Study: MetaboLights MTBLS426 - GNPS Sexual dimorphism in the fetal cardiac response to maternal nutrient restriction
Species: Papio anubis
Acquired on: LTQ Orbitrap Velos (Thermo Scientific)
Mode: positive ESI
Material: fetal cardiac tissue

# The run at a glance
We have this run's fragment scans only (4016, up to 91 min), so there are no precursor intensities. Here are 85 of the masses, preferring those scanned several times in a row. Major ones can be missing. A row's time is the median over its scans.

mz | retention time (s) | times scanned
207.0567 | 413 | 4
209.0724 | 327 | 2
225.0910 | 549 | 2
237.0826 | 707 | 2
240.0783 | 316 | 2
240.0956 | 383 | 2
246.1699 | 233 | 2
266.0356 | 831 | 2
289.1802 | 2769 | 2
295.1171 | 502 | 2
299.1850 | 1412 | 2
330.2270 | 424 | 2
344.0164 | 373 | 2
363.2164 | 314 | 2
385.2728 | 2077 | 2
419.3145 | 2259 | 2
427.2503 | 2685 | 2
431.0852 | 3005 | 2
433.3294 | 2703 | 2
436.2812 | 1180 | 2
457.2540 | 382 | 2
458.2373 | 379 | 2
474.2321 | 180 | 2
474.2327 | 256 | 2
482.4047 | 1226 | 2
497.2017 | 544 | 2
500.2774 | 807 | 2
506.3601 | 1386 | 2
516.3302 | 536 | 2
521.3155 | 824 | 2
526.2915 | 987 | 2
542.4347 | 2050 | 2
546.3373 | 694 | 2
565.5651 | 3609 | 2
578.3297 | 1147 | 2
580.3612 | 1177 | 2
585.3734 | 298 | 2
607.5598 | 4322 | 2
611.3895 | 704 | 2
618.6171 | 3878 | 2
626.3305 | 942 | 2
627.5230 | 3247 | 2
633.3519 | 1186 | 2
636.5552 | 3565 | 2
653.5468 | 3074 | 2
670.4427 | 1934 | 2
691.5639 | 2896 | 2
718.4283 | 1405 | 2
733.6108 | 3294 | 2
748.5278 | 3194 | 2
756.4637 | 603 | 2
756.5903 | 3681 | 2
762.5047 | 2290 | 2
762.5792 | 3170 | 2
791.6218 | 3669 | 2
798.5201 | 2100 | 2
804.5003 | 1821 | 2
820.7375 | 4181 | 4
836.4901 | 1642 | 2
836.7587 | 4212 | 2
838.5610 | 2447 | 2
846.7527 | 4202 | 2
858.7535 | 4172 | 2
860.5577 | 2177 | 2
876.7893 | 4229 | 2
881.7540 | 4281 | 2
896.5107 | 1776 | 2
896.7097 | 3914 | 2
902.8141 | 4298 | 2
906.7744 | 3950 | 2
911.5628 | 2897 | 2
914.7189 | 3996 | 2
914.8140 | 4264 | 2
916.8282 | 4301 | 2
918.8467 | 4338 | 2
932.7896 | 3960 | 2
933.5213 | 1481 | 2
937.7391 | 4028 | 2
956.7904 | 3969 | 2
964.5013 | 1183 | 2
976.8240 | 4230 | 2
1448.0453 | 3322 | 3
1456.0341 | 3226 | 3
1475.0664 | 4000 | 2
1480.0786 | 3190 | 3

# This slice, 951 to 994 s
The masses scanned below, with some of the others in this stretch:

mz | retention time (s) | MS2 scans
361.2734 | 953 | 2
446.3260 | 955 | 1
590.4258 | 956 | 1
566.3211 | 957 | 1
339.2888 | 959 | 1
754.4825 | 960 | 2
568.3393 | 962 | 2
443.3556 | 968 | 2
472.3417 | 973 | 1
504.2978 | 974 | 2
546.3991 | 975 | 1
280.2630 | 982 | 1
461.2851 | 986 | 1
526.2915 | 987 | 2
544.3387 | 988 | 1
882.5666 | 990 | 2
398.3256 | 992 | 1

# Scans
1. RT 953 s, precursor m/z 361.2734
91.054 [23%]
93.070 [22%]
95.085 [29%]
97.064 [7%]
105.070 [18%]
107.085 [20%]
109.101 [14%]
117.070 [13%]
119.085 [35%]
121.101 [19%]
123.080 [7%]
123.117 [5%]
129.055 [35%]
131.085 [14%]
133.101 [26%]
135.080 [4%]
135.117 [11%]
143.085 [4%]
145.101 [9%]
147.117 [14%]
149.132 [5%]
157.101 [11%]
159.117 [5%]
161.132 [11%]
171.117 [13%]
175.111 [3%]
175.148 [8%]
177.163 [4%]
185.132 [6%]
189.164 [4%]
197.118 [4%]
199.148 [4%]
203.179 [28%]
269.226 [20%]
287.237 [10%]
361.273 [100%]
Ion formula C23H37O3+; adduct and structure open. Estimated probability 1.00.
Assigned peaks:
  91.054 C7H7+
  93.070 C7H9+
  95.085 C7H11+
  97.064 C6H9O+
  105.070 C8H9+
  107.085 C8H11+
  109.101 C8H13+
  117.070 C9H9+
  119.085 C9H11+
  121.101 C9H13+
  123.080 C8H11O+
  123.117 C9H15+
  129.055 C6H9O3+
  131.085 C10H11+
  133.101 C10H13+
  135.080 C9H11O+
  135.117 C10H15+
  143.085 C11H11+
  145.101 C11H13+
  147.117 C11H15+
  149.132 C11H17+
  157.101 C12H13+
  159.117 C12H15+
  161.132 C12H17+
  171.117 C13H15+
  175.111 C12H15O+
  175.148 C13H19+
  177.163 C13H21+
  185.132 C14H17+
  189.164 C14H21+
  197.118 C11H17O3+
  199.148 C15H19+
  203.179 C15H23+
  269.226 C20H29+
  287.237 C20H31O+
  361.273 precursor

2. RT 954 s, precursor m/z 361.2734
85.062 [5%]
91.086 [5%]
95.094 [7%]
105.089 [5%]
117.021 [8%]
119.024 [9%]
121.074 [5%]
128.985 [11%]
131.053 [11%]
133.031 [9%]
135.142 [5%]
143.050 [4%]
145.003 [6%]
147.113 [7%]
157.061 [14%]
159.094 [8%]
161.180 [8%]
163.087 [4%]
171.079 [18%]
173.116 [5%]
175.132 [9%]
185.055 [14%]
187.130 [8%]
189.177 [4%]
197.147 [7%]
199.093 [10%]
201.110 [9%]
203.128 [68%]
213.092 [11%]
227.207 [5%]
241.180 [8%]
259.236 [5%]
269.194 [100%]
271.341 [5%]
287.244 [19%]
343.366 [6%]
Tentative composition C23H37O3+. Much of the strong signal is not assigned to this ion.

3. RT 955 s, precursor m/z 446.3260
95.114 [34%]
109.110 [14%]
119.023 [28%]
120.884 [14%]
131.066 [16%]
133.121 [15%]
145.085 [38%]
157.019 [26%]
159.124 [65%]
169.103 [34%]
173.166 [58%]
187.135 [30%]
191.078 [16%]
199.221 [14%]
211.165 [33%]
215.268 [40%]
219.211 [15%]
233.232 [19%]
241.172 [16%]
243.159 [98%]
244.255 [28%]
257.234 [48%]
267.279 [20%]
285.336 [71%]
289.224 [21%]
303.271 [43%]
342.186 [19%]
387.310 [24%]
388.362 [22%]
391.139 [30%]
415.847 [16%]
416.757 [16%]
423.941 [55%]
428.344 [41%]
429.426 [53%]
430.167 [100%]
Tentative composition C27H44NO4+.

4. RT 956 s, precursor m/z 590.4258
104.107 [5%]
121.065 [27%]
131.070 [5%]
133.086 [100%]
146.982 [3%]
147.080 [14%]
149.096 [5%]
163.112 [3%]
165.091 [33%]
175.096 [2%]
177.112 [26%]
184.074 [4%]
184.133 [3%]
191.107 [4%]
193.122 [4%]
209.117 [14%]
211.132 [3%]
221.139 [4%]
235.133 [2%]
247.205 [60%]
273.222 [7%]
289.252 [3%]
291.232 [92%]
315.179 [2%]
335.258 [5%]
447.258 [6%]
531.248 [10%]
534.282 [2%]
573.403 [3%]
[M+NH4]+ of C31H56O9; a weak lead is CCCCCCCCCc1ccc(OCCOCCOCCOCCOCCOCCOCCOCCO)cc1 or something close to it. Estimated probability 0.52. Likely class: Phenol ethers.
Assigned peaks:
  121.065 C8H9O+
  131.070 C6H11O3+
  147.080 C10H11O+
  149.096 C10H13O+
  165.091 C10H13O2+
  191.107 C12H15O2+
  209.117 C12H17O3+
  247.205 C17H27O+
  273.222 C19H29O+
  291.232 C19H31O2+
  447.258 C22H39O9+
Chance of each structure for C31H56O9 [M+NH4]+:
  CCCCCCCCCc1ccc(OCCOCCOCCOCCOCCOCCOCCOCCO)cc1: 40%
  CCCCCCC(C)(C)c1ccc(OCCOCCOCCOCCOCCOCCOCCOCCO)cc1: 8%
  CCCCC(CCCC)c1ccc(OCCOCCOCCOCCOCCOCCOCCOCCO)cc1: 4%
  CCC(C)CCC(CC)c1ccc(OCCOCCOCCOCCOCCOCCOCCOCCO)cc1: 4%
  not listed: 44%

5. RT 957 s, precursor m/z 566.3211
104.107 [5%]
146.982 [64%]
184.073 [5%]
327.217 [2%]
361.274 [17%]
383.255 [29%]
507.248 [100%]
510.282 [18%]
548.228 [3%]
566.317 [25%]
Likely formula C28H50NO7P ([M+Na]+, ion C28H50NNaO7P+). Estimated probability 0.91. Likely class: Glycerophospholipids.
Assigned peaks:
  104.107 C5H14NO+
  146.982 C2H5NaO4P+
  361.274 C23H37O3+
  507.248 C25H41NaO7P+
  566.317 precursor

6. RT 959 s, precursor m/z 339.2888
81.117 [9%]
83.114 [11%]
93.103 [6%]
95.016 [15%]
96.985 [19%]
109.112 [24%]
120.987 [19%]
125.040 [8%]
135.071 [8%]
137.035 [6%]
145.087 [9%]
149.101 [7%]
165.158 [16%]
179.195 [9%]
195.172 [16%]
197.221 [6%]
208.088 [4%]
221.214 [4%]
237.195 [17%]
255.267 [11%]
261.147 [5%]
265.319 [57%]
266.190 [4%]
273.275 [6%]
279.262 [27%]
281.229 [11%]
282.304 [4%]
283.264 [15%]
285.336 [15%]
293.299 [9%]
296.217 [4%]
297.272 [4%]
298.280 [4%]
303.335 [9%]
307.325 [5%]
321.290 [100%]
Tentative composition C21H39O3+. This scan alone may not settle the call. Much of the strong signal is not assigned to this ion.

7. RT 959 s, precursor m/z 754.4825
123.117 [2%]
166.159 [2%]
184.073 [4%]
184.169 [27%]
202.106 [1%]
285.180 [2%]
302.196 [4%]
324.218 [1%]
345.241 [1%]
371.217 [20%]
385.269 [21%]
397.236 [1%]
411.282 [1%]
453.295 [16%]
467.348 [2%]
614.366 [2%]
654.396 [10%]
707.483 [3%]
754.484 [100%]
Tentative composition C39H68N3O11+. Estimated probability 0.59.
Assigned peaks:
  123.117 C9H15+
  166.159 C11H20N+
  184.169 C11H22NO+
  285.180 C14H25N2O4+
  302.196 C15H28NO5+
  371.217 C18H31N2O6+
  385.269 C20H37N2O5+
  453.295 C24H41N2O6+
  467.348 C26H47N2O5+
  614.366 C30H52N3O10+
  754.484 precursor

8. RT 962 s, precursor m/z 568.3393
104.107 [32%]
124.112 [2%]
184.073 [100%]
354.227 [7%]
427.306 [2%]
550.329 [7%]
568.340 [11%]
Level 3: LPC 22:6 | C30H50NO7P | [M+H]+.
Assigned peaks:
  104.107 C5H14NO+
  184.073 C5H15NO4P+
  550.329 C30H49NO6P+
  568.340 precursor

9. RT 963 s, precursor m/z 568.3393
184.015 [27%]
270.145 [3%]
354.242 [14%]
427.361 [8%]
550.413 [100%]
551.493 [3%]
Tentative composition C30H51NO7P+. Much of the strong signal is not assigned to this ion.

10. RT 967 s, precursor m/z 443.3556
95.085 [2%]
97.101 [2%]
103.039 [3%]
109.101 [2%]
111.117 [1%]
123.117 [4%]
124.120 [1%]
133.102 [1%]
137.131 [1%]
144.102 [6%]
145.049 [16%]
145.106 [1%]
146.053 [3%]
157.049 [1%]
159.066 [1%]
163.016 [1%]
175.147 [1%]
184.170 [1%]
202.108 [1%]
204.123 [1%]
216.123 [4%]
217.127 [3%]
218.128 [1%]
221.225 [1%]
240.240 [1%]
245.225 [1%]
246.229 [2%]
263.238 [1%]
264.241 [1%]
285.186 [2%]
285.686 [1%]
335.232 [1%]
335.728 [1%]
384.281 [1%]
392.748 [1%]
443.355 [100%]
Fragments with one fitting formula: 123.117 C9H15+, 109.101 C8H13+, 103.039 C4H7O3+, 97.101 C7H13+, 95.085 C7H11+. Formula: undetermined. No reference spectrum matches.

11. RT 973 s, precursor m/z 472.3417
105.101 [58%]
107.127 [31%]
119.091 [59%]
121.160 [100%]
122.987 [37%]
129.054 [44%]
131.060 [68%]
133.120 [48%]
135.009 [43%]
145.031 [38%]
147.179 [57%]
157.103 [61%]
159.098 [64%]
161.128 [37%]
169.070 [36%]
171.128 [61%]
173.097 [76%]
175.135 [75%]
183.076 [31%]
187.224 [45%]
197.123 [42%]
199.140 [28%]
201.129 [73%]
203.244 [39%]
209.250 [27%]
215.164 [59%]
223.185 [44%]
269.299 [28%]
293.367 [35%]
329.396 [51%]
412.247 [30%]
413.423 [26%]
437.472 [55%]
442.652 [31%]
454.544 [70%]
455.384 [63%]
Tentative composition C29H46NO4+.

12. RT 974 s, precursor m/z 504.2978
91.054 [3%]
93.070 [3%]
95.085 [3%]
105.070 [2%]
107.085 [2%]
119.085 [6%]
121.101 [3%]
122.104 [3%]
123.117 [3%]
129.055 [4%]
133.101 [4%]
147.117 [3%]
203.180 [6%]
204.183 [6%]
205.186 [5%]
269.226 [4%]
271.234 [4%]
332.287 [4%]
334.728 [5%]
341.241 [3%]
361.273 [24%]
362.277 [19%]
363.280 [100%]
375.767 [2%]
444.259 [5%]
Losses from the precursor: C2H8NO4P to 363.280. Fragments with one fitting formula: 119.085 C9H11+. Formula: undetermined. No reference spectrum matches.

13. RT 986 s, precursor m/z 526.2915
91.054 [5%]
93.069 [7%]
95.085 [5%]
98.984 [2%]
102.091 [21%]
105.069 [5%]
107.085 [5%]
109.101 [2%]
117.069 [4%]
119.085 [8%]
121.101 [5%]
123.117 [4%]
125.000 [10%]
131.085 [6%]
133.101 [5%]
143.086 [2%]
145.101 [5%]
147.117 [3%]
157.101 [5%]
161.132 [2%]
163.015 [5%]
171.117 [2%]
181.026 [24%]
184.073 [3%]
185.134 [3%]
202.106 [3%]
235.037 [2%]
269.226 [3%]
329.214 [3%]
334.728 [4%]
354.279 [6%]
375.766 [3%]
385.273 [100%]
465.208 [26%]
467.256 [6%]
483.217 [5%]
LPE 22:6, C27H44NO7P, [M+H]+; lysophosphatidylethanolamine by its class-specific fragments.
Assigned peaks:
  91.054 C7H7+
  93.069 C7H9+
  95.085 C7H11+
  102.091 C5H12NO+
  105.069 C8H9+
  107.085 C8H11+
  117.069 C9H9+
  119.085 C9H11+
  121.101 C9H13+
  131.085 C10H11+
  133.101 C10H13+
  145.101 C11H13+
  157.101 C12H13+
  163.015 C5H8O4P+
  181.026 C5H10O5P+
  385.273 C25H37O3+
  467.256 C25H40O6P+

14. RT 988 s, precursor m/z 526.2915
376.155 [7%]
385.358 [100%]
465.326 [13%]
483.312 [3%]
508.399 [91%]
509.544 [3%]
Ion formula C27H45NO7P+; adduct and structure open. This scan alone may not settle the call. Much of the strong signal is not assigned to this ion.

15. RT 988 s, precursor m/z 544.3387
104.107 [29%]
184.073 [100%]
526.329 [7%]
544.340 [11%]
LPC 20:4, C28H50NO7P, [M+H]+; lysophosphatidylcholine by its class-specific fragments.
Assigned peaks:
  104.107 C5H14NO+
  184.073 C5H15NO4P+
  526.329 C28H49NO6P+
  544.340 precursor

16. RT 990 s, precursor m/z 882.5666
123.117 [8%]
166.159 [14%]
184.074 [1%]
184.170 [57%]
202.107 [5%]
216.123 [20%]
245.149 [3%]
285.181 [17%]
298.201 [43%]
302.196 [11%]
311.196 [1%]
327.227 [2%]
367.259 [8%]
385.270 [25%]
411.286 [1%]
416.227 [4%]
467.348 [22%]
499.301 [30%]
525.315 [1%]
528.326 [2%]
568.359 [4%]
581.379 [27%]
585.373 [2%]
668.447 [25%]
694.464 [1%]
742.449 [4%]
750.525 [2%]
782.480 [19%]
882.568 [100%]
Fragments with one fitting formula: 166.159 C11H20N+, 123.117 C9H15+. Formula: undetermined. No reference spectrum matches.

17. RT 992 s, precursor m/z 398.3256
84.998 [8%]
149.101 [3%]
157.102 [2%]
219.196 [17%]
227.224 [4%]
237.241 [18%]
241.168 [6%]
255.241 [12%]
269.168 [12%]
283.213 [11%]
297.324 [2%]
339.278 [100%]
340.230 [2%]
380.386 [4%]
Tentative formulas, best first: C23H44NO4+, score 0.53. Top candidate: [M+H]+ of C23H43NO4. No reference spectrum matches.

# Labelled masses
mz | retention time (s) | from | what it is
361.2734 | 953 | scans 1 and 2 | C23H37O3+
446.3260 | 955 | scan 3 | tentatively C27H44NO4+
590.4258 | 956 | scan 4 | tentatively CCCCCCCCCc1ccc(OCCOCCOCCOCCOCCOCCOCCOCCO)cc1 or an isomer, C31H56O9 [M+NH4]+, usually a lab contaminant
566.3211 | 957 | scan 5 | probably C28H50NO7P [M+Na]+
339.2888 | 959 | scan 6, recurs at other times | tentatively C21H39O3+ (the spectrum may be mixed) (perhaps background, or a peak's tail)
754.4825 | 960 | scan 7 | tentatively C39H68N3O11+
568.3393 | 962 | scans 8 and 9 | LPC 22:6, C30H50NO7P [M+H]+
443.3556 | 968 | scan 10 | unassigned
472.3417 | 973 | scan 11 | tentatively C29H46NO4+
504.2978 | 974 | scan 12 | unassigned
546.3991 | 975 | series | probably a PEG-type polymer or detergent, in a series 44.026 Da apart in neutral mass
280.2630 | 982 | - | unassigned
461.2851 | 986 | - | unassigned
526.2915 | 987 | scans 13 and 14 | LPE 22:6, C27H44NO7P [M+H]+
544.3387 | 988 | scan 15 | LPC 20:4, C28H50NO7P [M+H]+
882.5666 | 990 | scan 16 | unassigned
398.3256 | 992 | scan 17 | unassigned